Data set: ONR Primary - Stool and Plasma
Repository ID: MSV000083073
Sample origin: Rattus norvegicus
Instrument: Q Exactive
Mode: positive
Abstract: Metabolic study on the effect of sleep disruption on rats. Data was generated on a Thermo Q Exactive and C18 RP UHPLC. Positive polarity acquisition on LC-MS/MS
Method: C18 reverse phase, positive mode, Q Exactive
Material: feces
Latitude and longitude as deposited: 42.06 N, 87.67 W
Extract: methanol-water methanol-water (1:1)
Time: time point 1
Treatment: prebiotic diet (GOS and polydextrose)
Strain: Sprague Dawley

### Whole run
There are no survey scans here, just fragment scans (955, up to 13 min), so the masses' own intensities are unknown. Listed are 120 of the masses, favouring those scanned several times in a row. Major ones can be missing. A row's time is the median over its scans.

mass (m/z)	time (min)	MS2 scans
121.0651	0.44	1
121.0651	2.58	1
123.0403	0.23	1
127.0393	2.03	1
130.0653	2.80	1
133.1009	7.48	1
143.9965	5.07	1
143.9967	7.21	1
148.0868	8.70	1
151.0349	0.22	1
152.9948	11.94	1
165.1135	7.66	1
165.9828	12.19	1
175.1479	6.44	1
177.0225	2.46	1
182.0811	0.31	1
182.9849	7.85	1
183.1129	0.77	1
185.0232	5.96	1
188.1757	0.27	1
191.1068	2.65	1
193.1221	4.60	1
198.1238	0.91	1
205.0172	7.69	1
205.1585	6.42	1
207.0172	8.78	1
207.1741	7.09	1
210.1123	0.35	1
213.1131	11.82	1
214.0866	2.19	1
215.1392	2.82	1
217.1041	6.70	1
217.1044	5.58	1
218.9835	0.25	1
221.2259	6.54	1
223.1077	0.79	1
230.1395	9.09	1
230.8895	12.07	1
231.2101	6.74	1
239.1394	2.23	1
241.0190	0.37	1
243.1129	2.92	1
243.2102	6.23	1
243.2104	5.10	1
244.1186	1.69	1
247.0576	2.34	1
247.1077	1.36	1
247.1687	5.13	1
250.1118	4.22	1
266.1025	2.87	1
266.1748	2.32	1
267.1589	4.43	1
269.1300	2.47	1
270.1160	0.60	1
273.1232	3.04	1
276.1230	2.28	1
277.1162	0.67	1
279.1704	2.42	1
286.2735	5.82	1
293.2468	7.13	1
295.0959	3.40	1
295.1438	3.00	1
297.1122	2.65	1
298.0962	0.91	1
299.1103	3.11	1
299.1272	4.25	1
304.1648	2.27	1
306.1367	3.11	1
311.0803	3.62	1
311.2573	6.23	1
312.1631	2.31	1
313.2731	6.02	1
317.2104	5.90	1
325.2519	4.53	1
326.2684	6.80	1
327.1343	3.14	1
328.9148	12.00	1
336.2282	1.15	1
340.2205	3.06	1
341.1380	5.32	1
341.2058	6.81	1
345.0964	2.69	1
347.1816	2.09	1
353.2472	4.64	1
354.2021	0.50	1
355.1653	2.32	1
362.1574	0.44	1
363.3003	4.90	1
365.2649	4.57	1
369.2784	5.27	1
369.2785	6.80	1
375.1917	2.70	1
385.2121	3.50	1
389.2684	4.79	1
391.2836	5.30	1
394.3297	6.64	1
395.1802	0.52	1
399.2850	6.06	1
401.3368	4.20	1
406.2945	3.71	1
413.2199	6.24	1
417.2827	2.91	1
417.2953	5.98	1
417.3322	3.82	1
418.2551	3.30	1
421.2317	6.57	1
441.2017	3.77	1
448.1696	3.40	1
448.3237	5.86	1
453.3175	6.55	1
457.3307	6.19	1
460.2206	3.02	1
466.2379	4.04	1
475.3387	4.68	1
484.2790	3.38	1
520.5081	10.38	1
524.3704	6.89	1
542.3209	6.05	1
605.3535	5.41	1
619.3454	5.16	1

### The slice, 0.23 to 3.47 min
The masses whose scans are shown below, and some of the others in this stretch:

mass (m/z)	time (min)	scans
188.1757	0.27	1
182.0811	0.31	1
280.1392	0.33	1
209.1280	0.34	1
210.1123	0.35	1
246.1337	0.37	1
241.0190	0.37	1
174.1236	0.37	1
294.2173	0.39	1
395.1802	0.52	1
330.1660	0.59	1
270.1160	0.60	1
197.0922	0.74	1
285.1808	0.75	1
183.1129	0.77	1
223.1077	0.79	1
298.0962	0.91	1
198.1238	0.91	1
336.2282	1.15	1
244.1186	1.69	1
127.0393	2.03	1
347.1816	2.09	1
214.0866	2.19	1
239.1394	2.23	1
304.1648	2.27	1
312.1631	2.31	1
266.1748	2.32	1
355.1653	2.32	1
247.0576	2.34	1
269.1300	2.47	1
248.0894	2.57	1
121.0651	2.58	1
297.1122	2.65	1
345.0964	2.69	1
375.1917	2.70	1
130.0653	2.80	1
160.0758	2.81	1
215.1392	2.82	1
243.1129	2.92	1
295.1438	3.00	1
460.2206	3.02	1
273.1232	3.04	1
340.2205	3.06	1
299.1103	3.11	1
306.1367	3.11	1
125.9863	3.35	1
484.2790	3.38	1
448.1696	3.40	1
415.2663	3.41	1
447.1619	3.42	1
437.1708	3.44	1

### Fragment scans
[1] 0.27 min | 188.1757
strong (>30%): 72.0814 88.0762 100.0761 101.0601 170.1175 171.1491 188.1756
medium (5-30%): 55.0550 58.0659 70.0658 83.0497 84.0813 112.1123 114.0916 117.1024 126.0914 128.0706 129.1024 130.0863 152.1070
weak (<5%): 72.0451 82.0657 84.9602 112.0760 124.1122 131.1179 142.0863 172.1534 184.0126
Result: C9H22N3O+; most likely C9H21N3O as [M+H]+. No structure assigned. Confidence 0.98. Class: Carboximidic acids and derivatives.
Structure candidates for C9H21N3O [M+H]+, most likely first:
- 28% N1-Acetylspermidine, CC(=O)NCCCNCCCCN
- 72% other
Fragment ions:
- 55.0550 C4H7+
- 58.0659 C3H8N+
- 70.0658 C4H8N+
- 72.0814 C4H10N+
- 83.0497 C5H7O+
- 84.0813 C5H10N+
- 88.0762 C4H10NO+
- 100.0761 C5H10NO+
- 112.1123 C7H14N+
- 114.0916 C6H12NO+
- 117.1024 C5H13N2O+
- 124.1122 C8H14N+
- 129.1024 C6H13N2O+
- 171.1491 C9H19N2O+
- 188.1756 precursor

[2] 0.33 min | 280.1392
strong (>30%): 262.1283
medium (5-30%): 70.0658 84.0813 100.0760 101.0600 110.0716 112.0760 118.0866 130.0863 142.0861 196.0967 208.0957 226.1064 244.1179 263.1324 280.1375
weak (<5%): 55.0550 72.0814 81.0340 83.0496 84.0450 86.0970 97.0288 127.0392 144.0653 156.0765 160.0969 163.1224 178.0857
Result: C11H22NO7+; most likely C11H21NO7 as [M+H]+. No structure assigned. Confidence 0.91.
Structure candidates for C11H21NO7 [M+H]+, most likely first:
- 14% CC(C)C(NCC(=O)C(O)C(O)C(O)CO)C(=O)O
- 11% N-(1-Deoxy-1-fructosyl)valine, CC(C)C(NCC1(O)OC(CO)C(O)C1O)C(=O)O
- 9% N-(1-deoxy-fructopyranos-1-yl)-valine betaine, CC(C)C(NCC1(O)OCC(O)C(O)C1O)C(=O)O
- 66% other
Fragment ions:
- 70.0658 C4H8N+
- 84.0813 C5H10N+
- 97.0288 C5H5O2+
- 100.0760 C5H10NO+
- 101.0600 C5H9O2+
- 112.0760 C6H10NO+
- 118.0866 C5H12NO2+
- 130.0863 C6H12NO2+
- 142.0861 C7H12NO2+
- 196.0967 C10H14NO3+
- 244.1179 C11H18NO5+
- 262.1283 C11H20NO6+
- 280.1375 precursor

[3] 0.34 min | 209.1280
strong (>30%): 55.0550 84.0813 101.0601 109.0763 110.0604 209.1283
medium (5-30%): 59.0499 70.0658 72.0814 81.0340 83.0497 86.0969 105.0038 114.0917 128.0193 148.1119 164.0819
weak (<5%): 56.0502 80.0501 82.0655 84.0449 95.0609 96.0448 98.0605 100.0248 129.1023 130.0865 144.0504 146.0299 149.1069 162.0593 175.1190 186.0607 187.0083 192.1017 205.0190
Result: Composition C11H17N2O2+; not identified further. Confidence 0.92.
Fragment ions:
- 55.0550 C4H7+
- 59.0499 C3H7O+
- 70.0658 C4H8N+
- 72.0814 C4H10N+
- 81.0340 C5H5O+
- 83.0497 C5H7O+
- 84.0813 C5H10N+
- 86.0969 C5H12N+
- 101.0601 C5H9O2+
- 109.0763 C6H9N2+
- 110.0604 C6H8NO+
- 114.0917 C6H12NO+
- 130.0865 C6H12NO2+
- 148.1119 C10H14N+
- 209.1283 precursor

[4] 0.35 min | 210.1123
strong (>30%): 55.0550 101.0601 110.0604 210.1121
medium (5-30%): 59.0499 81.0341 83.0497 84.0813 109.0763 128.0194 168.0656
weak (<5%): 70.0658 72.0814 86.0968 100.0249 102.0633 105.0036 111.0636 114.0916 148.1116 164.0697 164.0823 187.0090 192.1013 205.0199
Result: Composition C11H16NO3+; not identified further. Confidence 0.99.
Fragment ions:
- 55.0550 C4H7+
- 59.0499 C3H7O+
- 70.0658 C4H8N+
- 81.0341 C5H5O+
- 83.0497 C5H7O+
- 84.0813 C5H10N+
- 101.0601 C5H9O2+
- 110.0604 C6H8NO+
- 168.0656 C8H10NO3+
- 210.1121 precursor

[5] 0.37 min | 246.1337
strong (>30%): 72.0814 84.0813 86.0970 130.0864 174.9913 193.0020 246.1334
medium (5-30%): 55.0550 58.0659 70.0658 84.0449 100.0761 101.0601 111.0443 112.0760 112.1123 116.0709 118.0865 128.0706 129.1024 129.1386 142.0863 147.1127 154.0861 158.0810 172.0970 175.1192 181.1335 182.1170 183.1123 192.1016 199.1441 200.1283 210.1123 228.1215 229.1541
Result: Composition C11H20NO5+; not identified further. Confidence 0.92.
Fragment ions:
- 55.0550 C4H7+
- 58.0659 C3H8N+
- 70.0658 C4H8N+
- 72.0814 C4H10N+
- 84.0449 C4H6NO+
- 84.0813 C5H10N+
- 86.0970 C5H12N+
- 100.0761 C5H10NO+
- 101.0601 C5H9O2+
- 111.0443 C6H7O2+
- 112.0760 C6H10NO+
- 112.1123 C7H14N+
- 116.0709 C5H10NO2+
- 118.0865 C5H12NO2+
- 128.0706 C6H10NO2+
- 130.0864 C6H12NO2+
- 142.0863 C7H12NO2+
- 154.0861 C8H12NO2+
- 158.0810 C7H12NO3+
- 172.0970 C8H14NO3+
- 182.1170 C10H16NO2+
- 192.1016 C11H14NO2+
- 200.1283 C10H18NO3+
- 210.1123 C11H16NO3+
- 246.1334 precursor

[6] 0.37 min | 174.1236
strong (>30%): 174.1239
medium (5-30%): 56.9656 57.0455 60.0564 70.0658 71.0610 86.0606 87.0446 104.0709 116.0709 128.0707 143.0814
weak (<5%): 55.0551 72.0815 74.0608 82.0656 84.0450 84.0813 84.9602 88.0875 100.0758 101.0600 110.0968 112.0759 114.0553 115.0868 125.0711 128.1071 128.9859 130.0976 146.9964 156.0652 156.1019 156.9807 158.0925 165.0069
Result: C7H16N3O2+; most likely C7H15N3O2 as [M+H]+. No structure assigned. Confidence 0.92. Class: Carboxylic acids and derivatives.
Structure candidates for C7H15N3O2 [M+H]+, most likely first:
- 21% CN=C(NC)NCCCC(=O)O (in silico)
- 79% other
Fragment ions:
- 55.0551 C4H7+
- 57.0455 C2H5N2+
- 70.0658 C4H8N+
- 71.0610 C3H7N2+
- 72.0815 C4H10N+
- 74.0608 C3H8NO+
- 82.0656 C5H8N+
- 84.0450 C4H6NO+
- 84.0813 C5H10N+
- 86.0606 C4H8NO+
- 87.0446 C4H7O2+
- 88.0875 C3H10N3+
- 101.0600 C5H9O2+
- 104.0709 C4H10NO2+
- 112.0759 C6H10NO+
- 114.0553 C5H8NO2+
- 115.0868 C5H11N2O+
- 116.0709 C5H10NO2+
- 125.0711 C6H9N2O+
- 128.0707 C6H10NO2+
- 130.0976 C5H12N3O+
- 143.0814 C6H11N2O2+
- 158.0925 C6H12N3O2+
- 174.1239 precursor

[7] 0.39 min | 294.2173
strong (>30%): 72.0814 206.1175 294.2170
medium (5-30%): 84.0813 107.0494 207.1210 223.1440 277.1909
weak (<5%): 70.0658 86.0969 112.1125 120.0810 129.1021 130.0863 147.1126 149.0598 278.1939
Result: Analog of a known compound (NCCCCNCCCNC(=O)C=Cc1ccccc1); mass difference +18.0106, +H2O. Ion formula C16H28N3O2+. Likely change: water added: a hydrated form, or a less dehydrated ion of the same compound. The link is tentative.
Fragment ions:
- 72.0814 C4H10N+
- 112.1125 C7H14N+
- 149.0598 C9H9O2+
- 206.1175 C12H16NO2+
- 223.1440 C12H19N2O2+
- 277.1909 C16H25N2O2+
- 294.2170 precursor

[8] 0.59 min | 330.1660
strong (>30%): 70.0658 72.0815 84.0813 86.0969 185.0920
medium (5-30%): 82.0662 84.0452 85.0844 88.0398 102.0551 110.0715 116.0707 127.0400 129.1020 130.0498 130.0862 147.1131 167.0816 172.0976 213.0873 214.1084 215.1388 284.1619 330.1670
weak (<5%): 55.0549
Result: C14H24N3O6+; most likely C14H23N3O6 as [M+H]+. No structure assigned. Confidence 0.98.
Fragment ions:
- 70.0658 C4H8N+
- 72.0815 C4H10N+
- 82.0662 C5H8N+
- 84.0452 C4H6NO+
- 84.0813 C5H10N+
- 86.0969 C5H12N+
- 88.0398 C3H6NO2+
- 102.0551 C4H8NO2+
- 110.0715 C5H8N3+
- 116.0707 C5H10NO2+
- 127.0400 C6H7O3+
- 129.1020 C6H13N2O+
- 130.0498 C5H8NO3+
- 130.0862 C6H12NO2+
- 147.1131 C6H15N2O2+
- 167.0816 C8H11N2O2+
- 172.0976 C8H14NO3+
- 185.0920 C8H13N2O3+
- 213.0873 C9H13N2O4+
- 214.1084 C10H16NO4+
- 215.1388 C10H19N2O3+
- 284.1619 C13H22N3O4+
- 330.1670 precursor

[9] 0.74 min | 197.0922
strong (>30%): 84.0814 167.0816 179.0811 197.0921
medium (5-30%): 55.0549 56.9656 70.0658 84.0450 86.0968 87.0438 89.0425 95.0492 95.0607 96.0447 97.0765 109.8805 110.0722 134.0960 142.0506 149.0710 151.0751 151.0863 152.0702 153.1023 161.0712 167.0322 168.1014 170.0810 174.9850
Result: Ion formula probably C9H13N2O3+. Confidence 0.80.
Fragment ions:
- 55.0549 C4H7+
- 70.0658 C4H8N+
- 84.0450 C4H6NO+
- 84.0814 C5H10N+
- 87.0438 C4H7O2+
- 95.0492 C6H7O+
- 95.0607 C5H7N2+
- 96.0447 C5H6NO+
- 97.0765 C5H9N2+
- 142.0506 C6H8NO3+
- 149.0710 C8H9N2O+
- 151.0863 C8H11N2O+
- 152.0702 C8H10NO2+
- 153.1023 C8H13N2O+
- 161.0712 C9H9N2O+
- 167.0816 C8H11N2O2+
- 170.0810 C8H12NO3+
- 179.0811 C9H11N2O2+
- 197.0921 precursor

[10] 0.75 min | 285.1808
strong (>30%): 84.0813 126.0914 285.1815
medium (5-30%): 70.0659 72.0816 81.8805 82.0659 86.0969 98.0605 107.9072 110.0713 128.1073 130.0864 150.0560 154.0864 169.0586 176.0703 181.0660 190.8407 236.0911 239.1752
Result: C14H25N2O4+; most likely C14H24N2O4 as [M+H]+. No structure assigned. Confidence 0.84. Class: Carboxylic acids and derivatives.
Structure candidates for C14H24N2O4 [M+H]+, most likely first:
- 14% CCC(C)C(NC(=O)C1CCCN(C(C)=O)C1)C(=O)O
- 86% other
Fragment ions:
- 70.0659 C4H8N+
- 72.0816 C4H10N+
- 82.0659 C5H8N+
- 84.0813 C5H10N+
- 86.0969 C5H12N+
- 98.0605 C5H8NO+
- 126.0914 C7H12NO+
- 128.1073 C7H14NO+
- 130.0864 C6H12NO2+
- 150.0560 C8H8NO2+
- 154.0864 C8H12NO2+
- 239.1752 C13H23N2O2+
- 285.1815 precursor

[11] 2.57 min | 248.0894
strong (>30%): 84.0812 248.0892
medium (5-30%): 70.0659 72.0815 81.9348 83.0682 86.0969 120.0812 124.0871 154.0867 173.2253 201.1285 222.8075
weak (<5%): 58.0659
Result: Composition C11H15NNaO4+; not identified further. This ion alone may not settle the call. Confidence 0.94.
Fragment ions:
- 58.0659 C3H8N+
- 70.0659 C4H8N+
- 72.0815 C4H10N+
- 84.0812 C5H10N+
- 86.0969 C5H12N+
- 120.0812 C8H10N+
- 154.0867 C8H12NO2+
- 248.0892 precursor

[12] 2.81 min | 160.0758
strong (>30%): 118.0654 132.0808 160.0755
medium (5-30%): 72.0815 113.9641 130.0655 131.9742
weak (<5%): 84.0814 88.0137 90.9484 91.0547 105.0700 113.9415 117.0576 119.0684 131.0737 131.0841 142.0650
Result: Composition C10H10NO+; not identified further. Confidence 1.00. Class: Indoles and derivatives. Possibly formed in the source.
Fragment ions:
- 118.0654 C8H8N+
- 130.0655 C9H8N+
- 132.0808 C9H10N+
- 160.0755 precursor

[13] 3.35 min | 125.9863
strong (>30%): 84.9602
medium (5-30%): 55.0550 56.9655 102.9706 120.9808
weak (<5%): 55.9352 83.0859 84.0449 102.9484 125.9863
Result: Probably not a sample metabolite as such: calcium adduct ion, CaC3H4NO2+. Confidence 0.65.

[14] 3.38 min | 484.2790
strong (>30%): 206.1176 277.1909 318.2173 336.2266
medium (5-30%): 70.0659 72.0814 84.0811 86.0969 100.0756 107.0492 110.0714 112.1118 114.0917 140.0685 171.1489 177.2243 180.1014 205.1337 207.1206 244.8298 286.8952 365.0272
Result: [M+H]+ of C27H37N3O5; best candidate, uncertain: CC(=O)NCCCCN(CCCNC(=O)CCc1ccc(O)cc1)C(=O)CCc1ccc(O)cc1. Confidence 0.64.
Structure candidates for C27H37N3O5 [M+H]+, most likely first:
- 64% CC(=O)NCCCCN(CCCNC(=O)CCc1ccc(O)cc1)C(=O)CCc1ccc(O)cc1
- 36% other
Fragment ions:
- 70.0659 C4H8N+
- 72.0814 C4H10N+
- 84.0811 C5H10N+
- 86.0969 C5H12N+
- 100.0756 C5H10NO+
- 107.0492 C7H7O+
- 110.0714 C5H8N3+
- 112.1118 C7H14N+
- 114.0917 C6H12NO+
- 171.1489 C9H19N2O+
- 180.1014 C10H14NO2+
- 205.1337 C12H17N2O+
- 206.1176 C12H16NO2+
- 277.1909 C16H25N2O2+
- 318.2173 C18H28N3O2+

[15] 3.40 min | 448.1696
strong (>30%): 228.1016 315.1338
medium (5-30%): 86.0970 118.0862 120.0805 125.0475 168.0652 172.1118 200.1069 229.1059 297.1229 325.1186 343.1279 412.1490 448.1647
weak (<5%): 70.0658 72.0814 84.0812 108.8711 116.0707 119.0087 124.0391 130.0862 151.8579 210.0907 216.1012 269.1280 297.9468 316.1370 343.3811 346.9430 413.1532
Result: Mass differences fit 2 H2O to 412.1490. Fragments with one fitting formula: 172.1118 C12H14N+, 120.0805 C8H10N+, 118.0862 C5H12NO2+, 86.0970 C5H12N+. No formula scored well. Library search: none.

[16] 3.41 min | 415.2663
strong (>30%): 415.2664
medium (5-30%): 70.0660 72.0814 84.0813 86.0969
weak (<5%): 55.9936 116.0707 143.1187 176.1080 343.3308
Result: Fragments with one fitting formula: 143.1187 C7H15N2O+, 116.0707 C5H10NO2+, 86.0969 C5H12N+, 84.0813 C5H10N+, 72.0814 C4H10N+, 70.0660 C4H8N+. Often a marker: 86.0969 (leucine or isoleucine immonium), 84.0813 (lysine or pipecolate immonium), 70.0660 (proline immonium); isomers are possible. Ranked ion formulas (unconfirmed): C18H35N6O5+ 0.18. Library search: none.

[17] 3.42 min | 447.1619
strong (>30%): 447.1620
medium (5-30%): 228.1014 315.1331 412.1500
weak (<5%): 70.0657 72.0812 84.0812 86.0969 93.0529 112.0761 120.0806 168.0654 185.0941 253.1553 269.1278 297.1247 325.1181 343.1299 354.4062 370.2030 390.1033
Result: Fragments with one fitting formula: 120.0806 C8H10N+, 112.0761 C6H10NO+, 86.0969 C5H12N+, 84.0812 C5H10N+, 72.0812 C4H10N+, 70.0657 C4H8N+. Often a marker: 120.0806 (phenylalanine immonium); isomers are possible. No formula scored well. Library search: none.

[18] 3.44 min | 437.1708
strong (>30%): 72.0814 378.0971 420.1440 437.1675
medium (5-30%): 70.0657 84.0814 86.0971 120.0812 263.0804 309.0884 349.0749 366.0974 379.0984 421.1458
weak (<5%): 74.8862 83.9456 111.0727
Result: Ion formula probably C24H25N2O6+. Confidence 0.82.
Fragment ions:
- 70.0657 C4H8N+
- 72.0814 C4H10N+
- 84.0814 C5H10N+
- 86.0971 C5H12N+
- 120.0812 C8H10N+
- 309.0884 C17H13N2O4+
- 366.0974 C20H16NO6+
- 378.0971 C21H16NO6+
- 420.1440 C24H22NO6+
- 437.1675 precursor

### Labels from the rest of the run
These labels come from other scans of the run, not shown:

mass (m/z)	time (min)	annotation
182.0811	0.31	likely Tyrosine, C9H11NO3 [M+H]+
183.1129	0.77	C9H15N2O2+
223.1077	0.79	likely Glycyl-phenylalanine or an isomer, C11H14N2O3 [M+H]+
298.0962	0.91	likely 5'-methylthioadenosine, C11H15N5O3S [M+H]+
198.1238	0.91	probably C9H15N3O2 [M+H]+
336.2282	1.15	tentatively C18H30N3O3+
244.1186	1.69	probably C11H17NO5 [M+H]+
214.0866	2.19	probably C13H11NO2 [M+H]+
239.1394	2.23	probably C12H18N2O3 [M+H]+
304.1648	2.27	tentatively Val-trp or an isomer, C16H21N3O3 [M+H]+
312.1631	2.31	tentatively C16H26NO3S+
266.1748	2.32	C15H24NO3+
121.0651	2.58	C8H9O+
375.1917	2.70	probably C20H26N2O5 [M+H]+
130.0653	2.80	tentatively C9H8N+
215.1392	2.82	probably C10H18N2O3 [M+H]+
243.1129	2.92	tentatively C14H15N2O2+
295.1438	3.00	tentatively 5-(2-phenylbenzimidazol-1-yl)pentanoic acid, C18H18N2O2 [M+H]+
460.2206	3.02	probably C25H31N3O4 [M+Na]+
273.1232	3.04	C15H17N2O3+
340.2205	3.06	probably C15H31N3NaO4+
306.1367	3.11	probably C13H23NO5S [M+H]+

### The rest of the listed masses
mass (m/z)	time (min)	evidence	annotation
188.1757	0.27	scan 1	probably C9H21N3O [M+H]+
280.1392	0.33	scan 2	probably C11H21NO7 [M+H]+
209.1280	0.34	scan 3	C11H17N2O2+
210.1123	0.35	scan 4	C11H16NO3+
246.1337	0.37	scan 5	C11H20NO5+
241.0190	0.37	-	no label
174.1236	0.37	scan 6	probably C7H15N3O2 [M+H]+
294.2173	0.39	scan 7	C16H28N3O2+
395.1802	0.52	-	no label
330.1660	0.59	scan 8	probably C14H23N3O6 [M+H]+
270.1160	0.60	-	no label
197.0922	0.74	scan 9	tentatively C9H13N2O3+
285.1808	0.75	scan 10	probably C14H24N2O4 [M+H]+
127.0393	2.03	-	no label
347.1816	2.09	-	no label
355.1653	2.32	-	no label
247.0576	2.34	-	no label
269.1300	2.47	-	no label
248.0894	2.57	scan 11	probably C11H15NNaO4+
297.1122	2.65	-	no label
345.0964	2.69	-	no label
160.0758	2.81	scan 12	C10H10NO+
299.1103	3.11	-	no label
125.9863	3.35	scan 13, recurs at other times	probably a calcium adduct ion (perhaps background, or a peak's tail)
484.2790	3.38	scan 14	tentatively CC(=O)NCCCCN(CCCNC(=O)CCc1ccc(O)cc1)C(=O)CCc1ccc(O)cc1, C27H37N3O5 [M+H]+
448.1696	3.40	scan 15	no label
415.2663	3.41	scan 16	no label
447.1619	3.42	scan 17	no label
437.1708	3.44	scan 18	tentatively C24H25N2O6+